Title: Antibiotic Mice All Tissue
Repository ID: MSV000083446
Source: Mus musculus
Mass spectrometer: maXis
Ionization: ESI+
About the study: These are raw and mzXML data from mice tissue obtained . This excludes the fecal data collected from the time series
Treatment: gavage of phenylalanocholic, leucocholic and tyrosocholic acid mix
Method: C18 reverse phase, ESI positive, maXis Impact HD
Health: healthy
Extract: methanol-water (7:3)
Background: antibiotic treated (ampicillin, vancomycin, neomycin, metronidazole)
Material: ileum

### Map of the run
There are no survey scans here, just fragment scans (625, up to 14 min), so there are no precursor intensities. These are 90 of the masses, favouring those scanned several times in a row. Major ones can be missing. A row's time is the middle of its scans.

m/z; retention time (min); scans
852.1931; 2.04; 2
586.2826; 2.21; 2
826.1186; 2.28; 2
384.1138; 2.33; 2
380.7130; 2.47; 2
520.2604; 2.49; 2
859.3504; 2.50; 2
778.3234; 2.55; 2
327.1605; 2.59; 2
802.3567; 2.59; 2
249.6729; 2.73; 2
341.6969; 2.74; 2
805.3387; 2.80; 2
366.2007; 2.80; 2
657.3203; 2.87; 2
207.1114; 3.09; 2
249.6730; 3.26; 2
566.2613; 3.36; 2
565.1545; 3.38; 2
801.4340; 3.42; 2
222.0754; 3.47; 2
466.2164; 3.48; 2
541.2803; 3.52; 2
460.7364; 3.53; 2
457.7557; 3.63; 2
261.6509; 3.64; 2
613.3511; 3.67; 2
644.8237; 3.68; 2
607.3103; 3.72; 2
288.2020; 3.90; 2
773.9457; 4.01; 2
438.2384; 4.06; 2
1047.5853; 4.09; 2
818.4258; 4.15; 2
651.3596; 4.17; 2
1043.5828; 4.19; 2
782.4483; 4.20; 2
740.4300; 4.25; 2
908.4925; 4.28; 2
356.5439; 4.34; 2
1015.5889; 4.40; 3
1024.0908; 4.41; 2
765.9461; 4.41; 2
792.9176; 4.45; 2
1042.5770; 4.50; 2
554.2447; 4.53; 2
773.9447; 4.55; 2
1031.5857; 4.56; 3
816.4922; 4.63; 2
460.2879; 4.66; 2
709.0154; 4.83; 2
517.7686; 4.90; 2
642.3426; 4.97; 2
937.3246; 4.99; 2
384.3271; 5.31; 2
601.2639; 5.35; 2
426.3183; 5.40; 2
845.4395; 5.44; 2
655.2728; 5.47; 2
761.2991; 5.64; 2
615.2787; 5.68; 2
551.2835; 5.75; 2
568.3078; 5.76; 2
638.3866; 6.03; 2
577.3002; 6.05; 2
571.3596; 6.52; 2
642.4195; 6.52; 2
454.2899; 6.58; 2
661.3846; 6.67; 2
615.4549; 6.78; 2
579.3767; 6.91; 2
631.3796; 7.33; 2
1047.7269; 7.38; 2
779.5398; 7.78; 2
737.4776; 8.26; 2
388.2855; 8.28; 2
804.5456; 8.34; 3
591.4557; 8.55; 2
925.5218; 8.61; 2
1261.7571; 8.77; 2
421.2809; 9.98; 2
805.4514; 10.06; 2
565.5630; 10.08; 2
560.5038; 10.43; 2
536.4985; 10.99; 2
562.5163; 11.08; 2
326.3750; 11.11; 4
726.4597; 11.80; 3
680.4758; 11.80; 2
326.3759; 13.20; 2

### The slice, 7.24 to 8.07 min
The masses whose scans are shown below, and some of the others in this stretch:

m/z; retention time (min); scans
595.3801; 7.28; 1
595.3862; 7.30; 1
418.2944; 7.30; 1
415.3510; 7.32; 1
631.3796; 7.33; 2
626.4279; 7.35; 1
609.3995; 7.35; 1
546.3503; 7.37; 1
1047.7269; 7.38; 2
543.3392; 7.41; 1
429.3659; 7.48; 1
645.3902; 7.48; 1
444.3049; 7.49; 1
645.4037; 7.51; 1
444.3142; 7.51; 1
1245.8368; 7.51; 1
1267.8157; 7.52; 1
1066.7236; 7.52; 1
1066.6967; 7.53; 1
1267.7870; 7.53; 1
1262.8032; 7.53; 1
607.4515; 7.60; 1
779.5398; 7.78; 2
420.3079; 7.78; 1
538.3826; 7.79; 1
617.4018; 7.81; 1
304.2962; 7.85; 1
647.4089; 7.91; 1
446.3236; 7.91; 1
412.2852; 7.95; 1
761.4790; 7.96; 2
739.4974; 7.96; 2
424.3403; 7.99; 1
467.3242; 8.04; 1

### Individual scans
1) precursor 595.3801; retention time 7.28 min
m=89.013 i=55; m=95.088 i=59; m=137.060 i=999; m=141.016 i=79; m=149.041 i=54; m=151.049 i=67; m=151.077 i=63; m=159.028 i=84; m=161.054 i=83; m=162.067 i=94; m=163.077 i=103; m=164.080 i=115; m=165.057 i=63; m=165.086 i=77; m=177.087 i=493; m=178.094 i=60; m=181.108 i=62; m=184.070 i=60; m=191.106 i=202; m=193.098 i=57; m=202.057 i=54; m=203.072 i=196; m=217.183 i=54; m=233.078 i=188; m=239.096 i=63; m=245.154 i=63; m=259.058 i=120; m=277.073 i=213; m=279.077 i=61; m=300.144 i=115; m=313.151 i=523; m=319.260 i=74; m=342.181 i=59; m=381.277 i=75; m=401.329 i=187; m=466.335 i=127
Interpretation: Best ion formula, uncertain: C33H55O9+. This ion alone may not settle the call.

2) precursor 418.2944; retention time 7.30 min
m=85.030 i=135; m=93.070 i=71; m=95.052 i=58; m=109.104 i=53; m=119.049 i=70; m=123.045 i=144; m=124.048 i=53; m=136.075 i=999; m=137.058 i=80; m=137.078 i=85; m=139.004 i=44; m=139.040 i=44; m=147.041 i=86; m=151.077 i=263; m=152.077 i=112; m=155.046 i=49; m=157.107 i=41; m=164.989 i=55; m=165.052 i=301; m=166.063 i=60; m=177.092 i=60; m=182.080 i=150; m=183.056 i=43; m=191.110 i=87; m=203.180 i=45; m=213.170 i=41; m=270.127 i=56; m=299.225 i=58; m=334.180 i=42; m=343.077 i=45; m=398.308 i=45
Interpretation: Likely the lipid FA 16:1 amide of tyrosine (C25H39NO4, [M+H]+). Estimated probability 0.76.
Peaks: 93.070 = C7H9+ | 119.049 = C8H7O+ | 123.045 = C7H7O2+ | 136.075 = C8H10NO+ | 139.040 = C7H7O3+ | 177.092 = C11H13O2+ | 182.080 = C9H12NO3+ | 203.180 = C15H23+

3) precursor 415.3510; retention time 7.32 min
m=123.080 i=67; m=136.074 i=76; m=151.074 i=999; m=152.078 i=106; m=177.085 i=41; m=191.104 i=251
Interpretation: Candidate ion formulas, none certain: C23H47N2O4+ 0.59; C28H47O2+ 0.21. Top candidate: [M+H]+ of C23H46N2O4. Under C23H47N2O4+: fragments: 191.104 C12H15O2+, 177.085 C6H13N2O4+, 151.074 C9H11O2+, 136.074 C8H10NO+, 123.080 C8H11O+.

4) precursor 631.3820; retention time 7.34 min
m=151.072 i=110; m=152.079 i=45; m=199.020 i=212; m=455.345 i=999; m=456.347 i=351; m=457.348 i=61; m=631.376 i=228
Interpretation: Likely formula C34H56O9 ([M+Na]+, ion C34H56NaO9+). Estimated probability 0.82.
Peaks: 151.072 = C7H12NaO2+ | 199.020 = C6H8NaO6+ | 455.345 = C28H48NaO3+ | 631.376 = C34H56NaO9+ (precursor)

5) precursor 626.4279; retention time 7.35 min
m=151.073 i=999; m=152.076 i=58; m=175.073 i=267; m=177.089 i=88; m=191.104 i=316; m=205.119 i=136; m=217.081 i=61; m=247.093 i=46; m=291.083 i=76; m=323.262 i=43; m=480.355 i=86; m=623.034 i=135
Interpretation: Appears at about the same time as scan 4, and the two masses fit one molecule, C34H56O9, as [M+Na]+ there and [M+NH4]+ here. The ion is then C34H60NO9+.
Peaks: 151.073 = C9H11O2+ | 175.073 = C11H11O2+ | 191.104 = C12H15O2+ | 291.083 = C15H15O6+ | 480.355 = C24H50NO8+

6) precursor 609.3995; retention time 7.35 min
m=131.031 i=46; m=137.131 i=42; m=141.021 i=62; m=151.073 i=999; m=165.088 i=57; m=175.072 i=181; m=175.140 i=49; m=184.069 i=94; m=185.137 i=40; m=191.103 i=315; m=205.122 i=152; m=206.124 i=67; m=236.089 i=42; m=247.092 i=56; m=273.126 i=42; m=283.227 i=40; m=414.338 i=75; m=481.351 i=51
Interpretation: Elutes with scan 4, and together they fit one molecule, C34H56O9, as [M+Na]+ there and [M+H]+ here. The ion is then C34H57O9+.
Peaks: 137.131 = C10H17+ | 151.073 = C9H11O2+ | 205.122 = C13H17O2+ | 273.126 = C20H17O+ | 283.227 = C17H31O3+ | 481.351 = C28H49O6+

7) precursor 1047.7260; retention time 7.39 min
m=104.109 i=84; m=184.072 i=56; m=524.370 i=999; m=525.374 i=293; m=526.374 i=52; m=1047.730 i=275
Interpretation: Ion formula C52H109N2O14P2+; adduct and structure open. Some main peaks are unassigned, so the spectrum may be mixed.

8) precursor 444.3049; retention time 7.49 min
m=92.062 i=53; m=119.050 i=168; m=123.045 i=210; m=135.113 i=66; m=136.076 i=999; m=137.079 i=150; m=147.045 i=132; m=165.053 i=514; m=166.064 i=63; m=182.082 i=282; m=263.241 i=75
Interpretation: A weak lead: FA 18:2 amide of tyrosine, C27H41NO4, [M+H]+. Estimated probability 0.58.
Peaks: 123.045 = C7H7O2+ | 136.076 = C8H10NO+ | 147.045 = C9H7O2+ | 165.053 = C9H9O3+ | 166.064 = C12H8N+ | 182.082 = C9H12NO3+

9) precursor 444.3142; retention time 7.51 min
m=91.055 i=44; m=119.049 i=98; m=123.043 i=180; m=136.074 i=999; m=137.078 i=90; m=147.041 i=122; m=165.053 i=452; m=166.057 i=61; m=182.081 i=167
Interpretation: A weak lead: FA 18:2 amide of tyrosine, C27H41NO4, [M+H]+. Estimated probability 0.59.
Peaks: 91.055 = C7H7+ | 119.049 = C8H7O+ | 123.043 = C7H7O2+ | 136.074 = C8H10NO+ | 165.053 = C9H9O3+ | 182.081 = C9H12NO3+

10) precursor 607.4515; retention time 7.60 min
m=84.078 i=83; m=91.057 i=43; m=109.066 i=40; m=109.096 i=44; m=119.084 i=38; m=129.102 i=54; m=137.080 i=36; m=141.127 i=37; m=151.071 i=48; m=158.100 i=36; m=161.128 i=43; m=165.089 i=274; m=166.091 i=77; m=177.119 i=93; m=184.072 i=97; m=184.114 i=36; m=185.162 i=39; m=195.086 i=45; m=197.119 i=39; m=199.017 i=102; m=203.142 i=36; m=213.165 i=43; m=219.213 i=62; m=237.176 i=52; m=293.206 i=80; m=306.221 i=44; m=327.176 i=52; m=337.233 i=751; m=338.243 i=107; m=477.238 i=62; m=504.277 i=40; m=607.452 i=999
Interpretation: Best ion formula, uncertain: C34H64NaO7+.
Peaks: 137.080 = C5H13O4+ | 141.127 = C9H17O+ | 151.071 = C7H12NaO2+ | 195.086 = C7H15O6+ | 203.142 = C14H19O+ | 213.165 = C16H21+ | 293.206 = C16H30NaO3+ | 607.452 = C34H64NaO7+ (precursor)

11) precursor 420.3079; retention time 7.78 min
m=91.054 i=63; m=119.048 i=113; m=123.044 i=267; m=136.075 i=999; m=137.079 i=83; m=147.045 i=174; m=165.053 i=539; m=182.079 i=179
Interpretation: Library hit: Tyr-C16:0; C25H41NO4; [M+H]+; CCCCCCCCCCCCCCCC(=O)NC(Cc1ccc(O)cc1)C(=O)O. The spectrum does not place double bonds or branches. Belongs to Organic acids and derivatives / Carboxylic acids and derivatives.
Peaks: 91.054 = C7H7+ | 119.048 = C8H7O+ | 123.044 = C7H7O2+ | 136.075 = C8H10NO+ | 165.053 = C9H9O3+ | 182.079 = C9H12NO3+

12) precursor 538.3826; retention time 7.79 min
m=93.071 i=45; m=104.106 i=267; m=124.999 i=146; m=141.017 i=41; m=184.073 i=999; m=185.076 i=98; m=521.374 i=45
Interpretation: Lipid: LPC 19:0 (C27H56NO7P, [M+H]+).
Peaks: 93.071 = C7H9+ | 104.106 = C5H14NO+ | 124.999 = C2H6O4P+ | 141.017 = C6H5O4+ | 184.073 = C5H15NO4P+

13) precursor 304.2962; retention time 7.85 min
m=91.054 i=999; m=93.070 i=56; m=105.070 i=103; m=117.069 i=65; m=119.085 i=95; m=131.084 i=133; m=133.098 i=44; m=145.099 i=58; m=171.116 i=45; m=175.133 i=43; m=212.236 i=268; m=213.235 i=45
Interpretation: Best ion formula, uncertain: C21H38N+. Estimated probability 0.66. Class: Benzene and substituted derivatives.
Peaks: 91.054 = C7H7+ | 93.070 = C7H9+ | 105.070 = C8H9+ | 117.069 = C9H9+ | 119.085 = C9H11+ | 131.084 = C10H11+ | 212.236 = C14H30N+

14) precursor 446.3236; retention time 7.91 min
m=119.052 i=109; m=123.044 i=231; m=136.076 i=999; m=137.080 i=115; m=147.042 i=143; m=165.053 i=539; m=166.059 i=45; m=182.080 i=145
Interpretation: Ion formula C27H44NO4+; adduct and structure open. Estimated probability 1.00. Class: Carboxylic acids and derivatives.
Peaks: 123.044 = C7H7O2+ | 136.076 = C8H10NO+ | 147.042 = C9H7O2+ | 165.053 = C9H9O3+ | 182.080 = C9H12NO3+

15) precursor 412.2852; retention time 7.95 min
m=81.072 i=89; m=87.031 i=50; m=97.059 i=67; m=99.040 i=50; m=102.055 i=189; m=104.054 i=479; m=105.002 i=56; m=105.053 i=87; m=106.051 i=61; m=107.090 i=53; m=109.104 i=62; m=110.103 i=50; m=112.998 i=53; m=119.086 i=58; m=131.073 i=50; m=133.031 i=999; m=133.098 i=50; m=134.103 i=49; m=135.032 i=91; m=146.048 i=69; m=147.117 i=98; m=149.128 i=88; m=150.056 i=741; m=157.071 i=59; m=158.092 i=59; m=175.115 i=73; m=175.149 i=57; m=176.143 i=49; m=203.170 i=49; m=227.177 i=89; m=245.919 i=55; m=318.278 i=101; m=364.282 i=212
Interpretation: A weak lead: FA 18:2 amide of methionine, C23H41NO3S, [M+H]+. Estimated probability 0.57.
Peaks: 102.055 = C4H8NO2+ | 104.054 = C4H10NS+ | 105.002 = C3H5O2S+ | 105.053 = C4H9O3+ | 106.051 = C3H8NO3+ | 119.086 = C9H11+ | 133.031 = C5H9O2S+ | 147.117 = C11H15+ | 150.056 = C8H8NO2+ | 175.115 = C9H19OS+ | 175.149 = C13H19+ | 176.143 = C12H18N+ | 364.282 = C22H38NO3+

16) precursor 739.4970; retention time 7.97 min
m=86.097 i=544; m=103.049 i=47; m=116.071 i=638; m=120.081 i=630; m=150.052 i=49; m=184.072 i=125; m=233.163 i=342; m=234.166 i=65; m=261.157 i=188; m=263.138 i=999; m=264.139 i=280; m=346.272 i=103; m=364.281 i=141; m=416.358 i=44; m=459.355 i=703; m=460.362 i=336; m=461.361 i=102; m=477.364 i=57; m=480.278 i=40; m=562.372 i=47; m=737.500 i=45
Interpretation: Likely formula C42H66N4O7 ([M+H]+, ion C42H67N4O7+). Estimated probability 0.96. Class: Carboxylic acids and derivatives.
Peaks: 86.097 = C5H12N+ | 103.049 = C3H7N2O2+ | 116.071 = C5H10NO2+ | 120.081 = C8H10N+ | 184.072 = C7H10N3O3+ | 233.163 = C14H21N2O+ | 261.157 = C15H21N2O2+ | 263.138 = C14H19N2O3+ | 346.272 = C22H36NO2+ | 562.372 = C32H52NO7+

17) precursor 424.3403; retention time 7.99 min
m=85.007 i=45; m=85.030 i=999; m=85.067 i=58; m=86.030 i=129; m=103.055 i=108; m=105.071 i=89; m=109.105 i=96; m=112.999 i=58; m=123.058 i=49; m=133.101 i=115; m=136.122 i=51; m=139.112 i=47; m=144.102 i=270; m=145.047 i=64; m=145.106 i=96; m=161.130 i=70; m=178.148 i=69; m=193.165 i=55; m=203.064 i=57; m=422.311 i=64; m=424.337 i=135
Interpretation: Ion formula C25H46NO4+; adduct and structure open. Some main peaks are unassigned, so the spectrum may be mixed.

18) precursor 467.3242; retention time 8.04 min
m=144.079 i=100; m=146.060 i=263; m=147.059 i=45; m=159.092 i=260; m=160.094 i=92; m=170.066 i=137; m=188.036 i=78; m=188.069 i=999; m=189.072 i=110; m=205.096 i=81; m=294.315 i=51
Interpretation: FA 18:2 amide of tryptophan, C29H42N2O3, [M+H]+ (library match). (N-acyl amide).
Peaks: 144.079 = C10H10N+ | 146.060 = C9H8NO+ | 159.092 = C10H11N2+ | 188.069 = C11H10NO2+ | 205.096 = C11H13N2O2+

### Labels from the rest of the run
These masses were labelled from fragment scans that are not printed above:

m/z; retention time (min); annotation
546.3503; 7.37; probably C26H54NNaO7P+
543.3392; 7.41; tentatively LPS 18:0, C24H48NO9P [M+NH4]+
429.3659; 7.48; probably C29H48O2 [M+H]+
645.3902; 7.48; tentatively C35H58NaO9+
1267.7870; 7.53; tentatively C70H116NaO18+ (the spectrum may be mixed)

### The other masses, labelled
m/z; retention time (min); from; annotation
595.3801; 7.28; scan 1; tentatively C33H55O9+
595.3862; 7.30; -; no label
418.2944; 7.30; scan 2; likely FA 16:1 amide of tyrosine, C25H39NO4 [M+H]+
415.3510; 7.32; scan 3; no label
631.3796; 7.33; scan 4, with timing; probably [M+Na]+ of the molecule that gives 609.3995 (C34H56O9)
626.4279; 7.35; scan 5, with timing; probably [M+NH4]+ of the molecule that gives 609.3995 (C34H56O9)
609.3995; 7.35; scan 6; probably C34H56O9 [M+H]+
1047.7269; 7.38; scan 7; probably C52H109N2O14P2+ (the spectrum may be mixed)
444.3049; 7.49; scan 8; tentatively FA 18:2 amide of tyrosine, C27H41NO4 [M+H]+
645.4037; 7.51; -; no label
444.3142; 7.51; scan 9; tentatively FA 18:2 amide of tyrosine, C27H41NO4 [M+H]+
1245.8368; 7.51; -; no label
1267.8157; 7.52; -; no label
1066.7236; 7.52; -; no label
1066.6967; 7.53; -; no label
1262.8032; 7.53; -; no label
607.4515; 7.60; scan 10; tentatively C34H64NaO7+
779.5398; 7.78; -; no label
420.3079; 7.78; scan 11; putatively Tyr-C16:0 or an isomer, C25H41NO4 [M+H]+
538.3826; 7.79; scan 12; LPC 19:0, C27H56NO7P [M+H]+
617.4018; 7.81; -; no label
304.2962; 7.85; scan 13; tentatively C21H38N+
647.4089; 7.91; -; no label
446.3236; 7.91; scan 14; C27H44NO4+
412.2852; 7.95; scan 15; tentatively FA 18:2 amide of methionine, C23H41NO3S [M+H]+
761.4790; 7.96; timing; probably [M+Na]+ of the molecule that gives 739.4974 (C42H66N4O7)
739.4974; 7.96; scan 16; probably C42H66N4O7 [M+H]+
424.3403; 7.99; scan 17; probably C25H46NO4+ (the spectrum may be mixed)
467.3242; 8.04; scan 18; putatively FA 18:2 amide of tryptophan, C29H42N2O3 [M+H]+

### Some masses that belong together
- At 7.35 min, 3 masses probably come from one molecule, C34H56O9: 609.3995 [M+H]+, 631.3796 [M+Na]+ and 626.4279 [M+NH4]+.
- At 7.96 min, 2 masses probably come from one molecule, C42H66N4O7: 739.4974 [M+H]+ and 761.4790 [M+Na]+.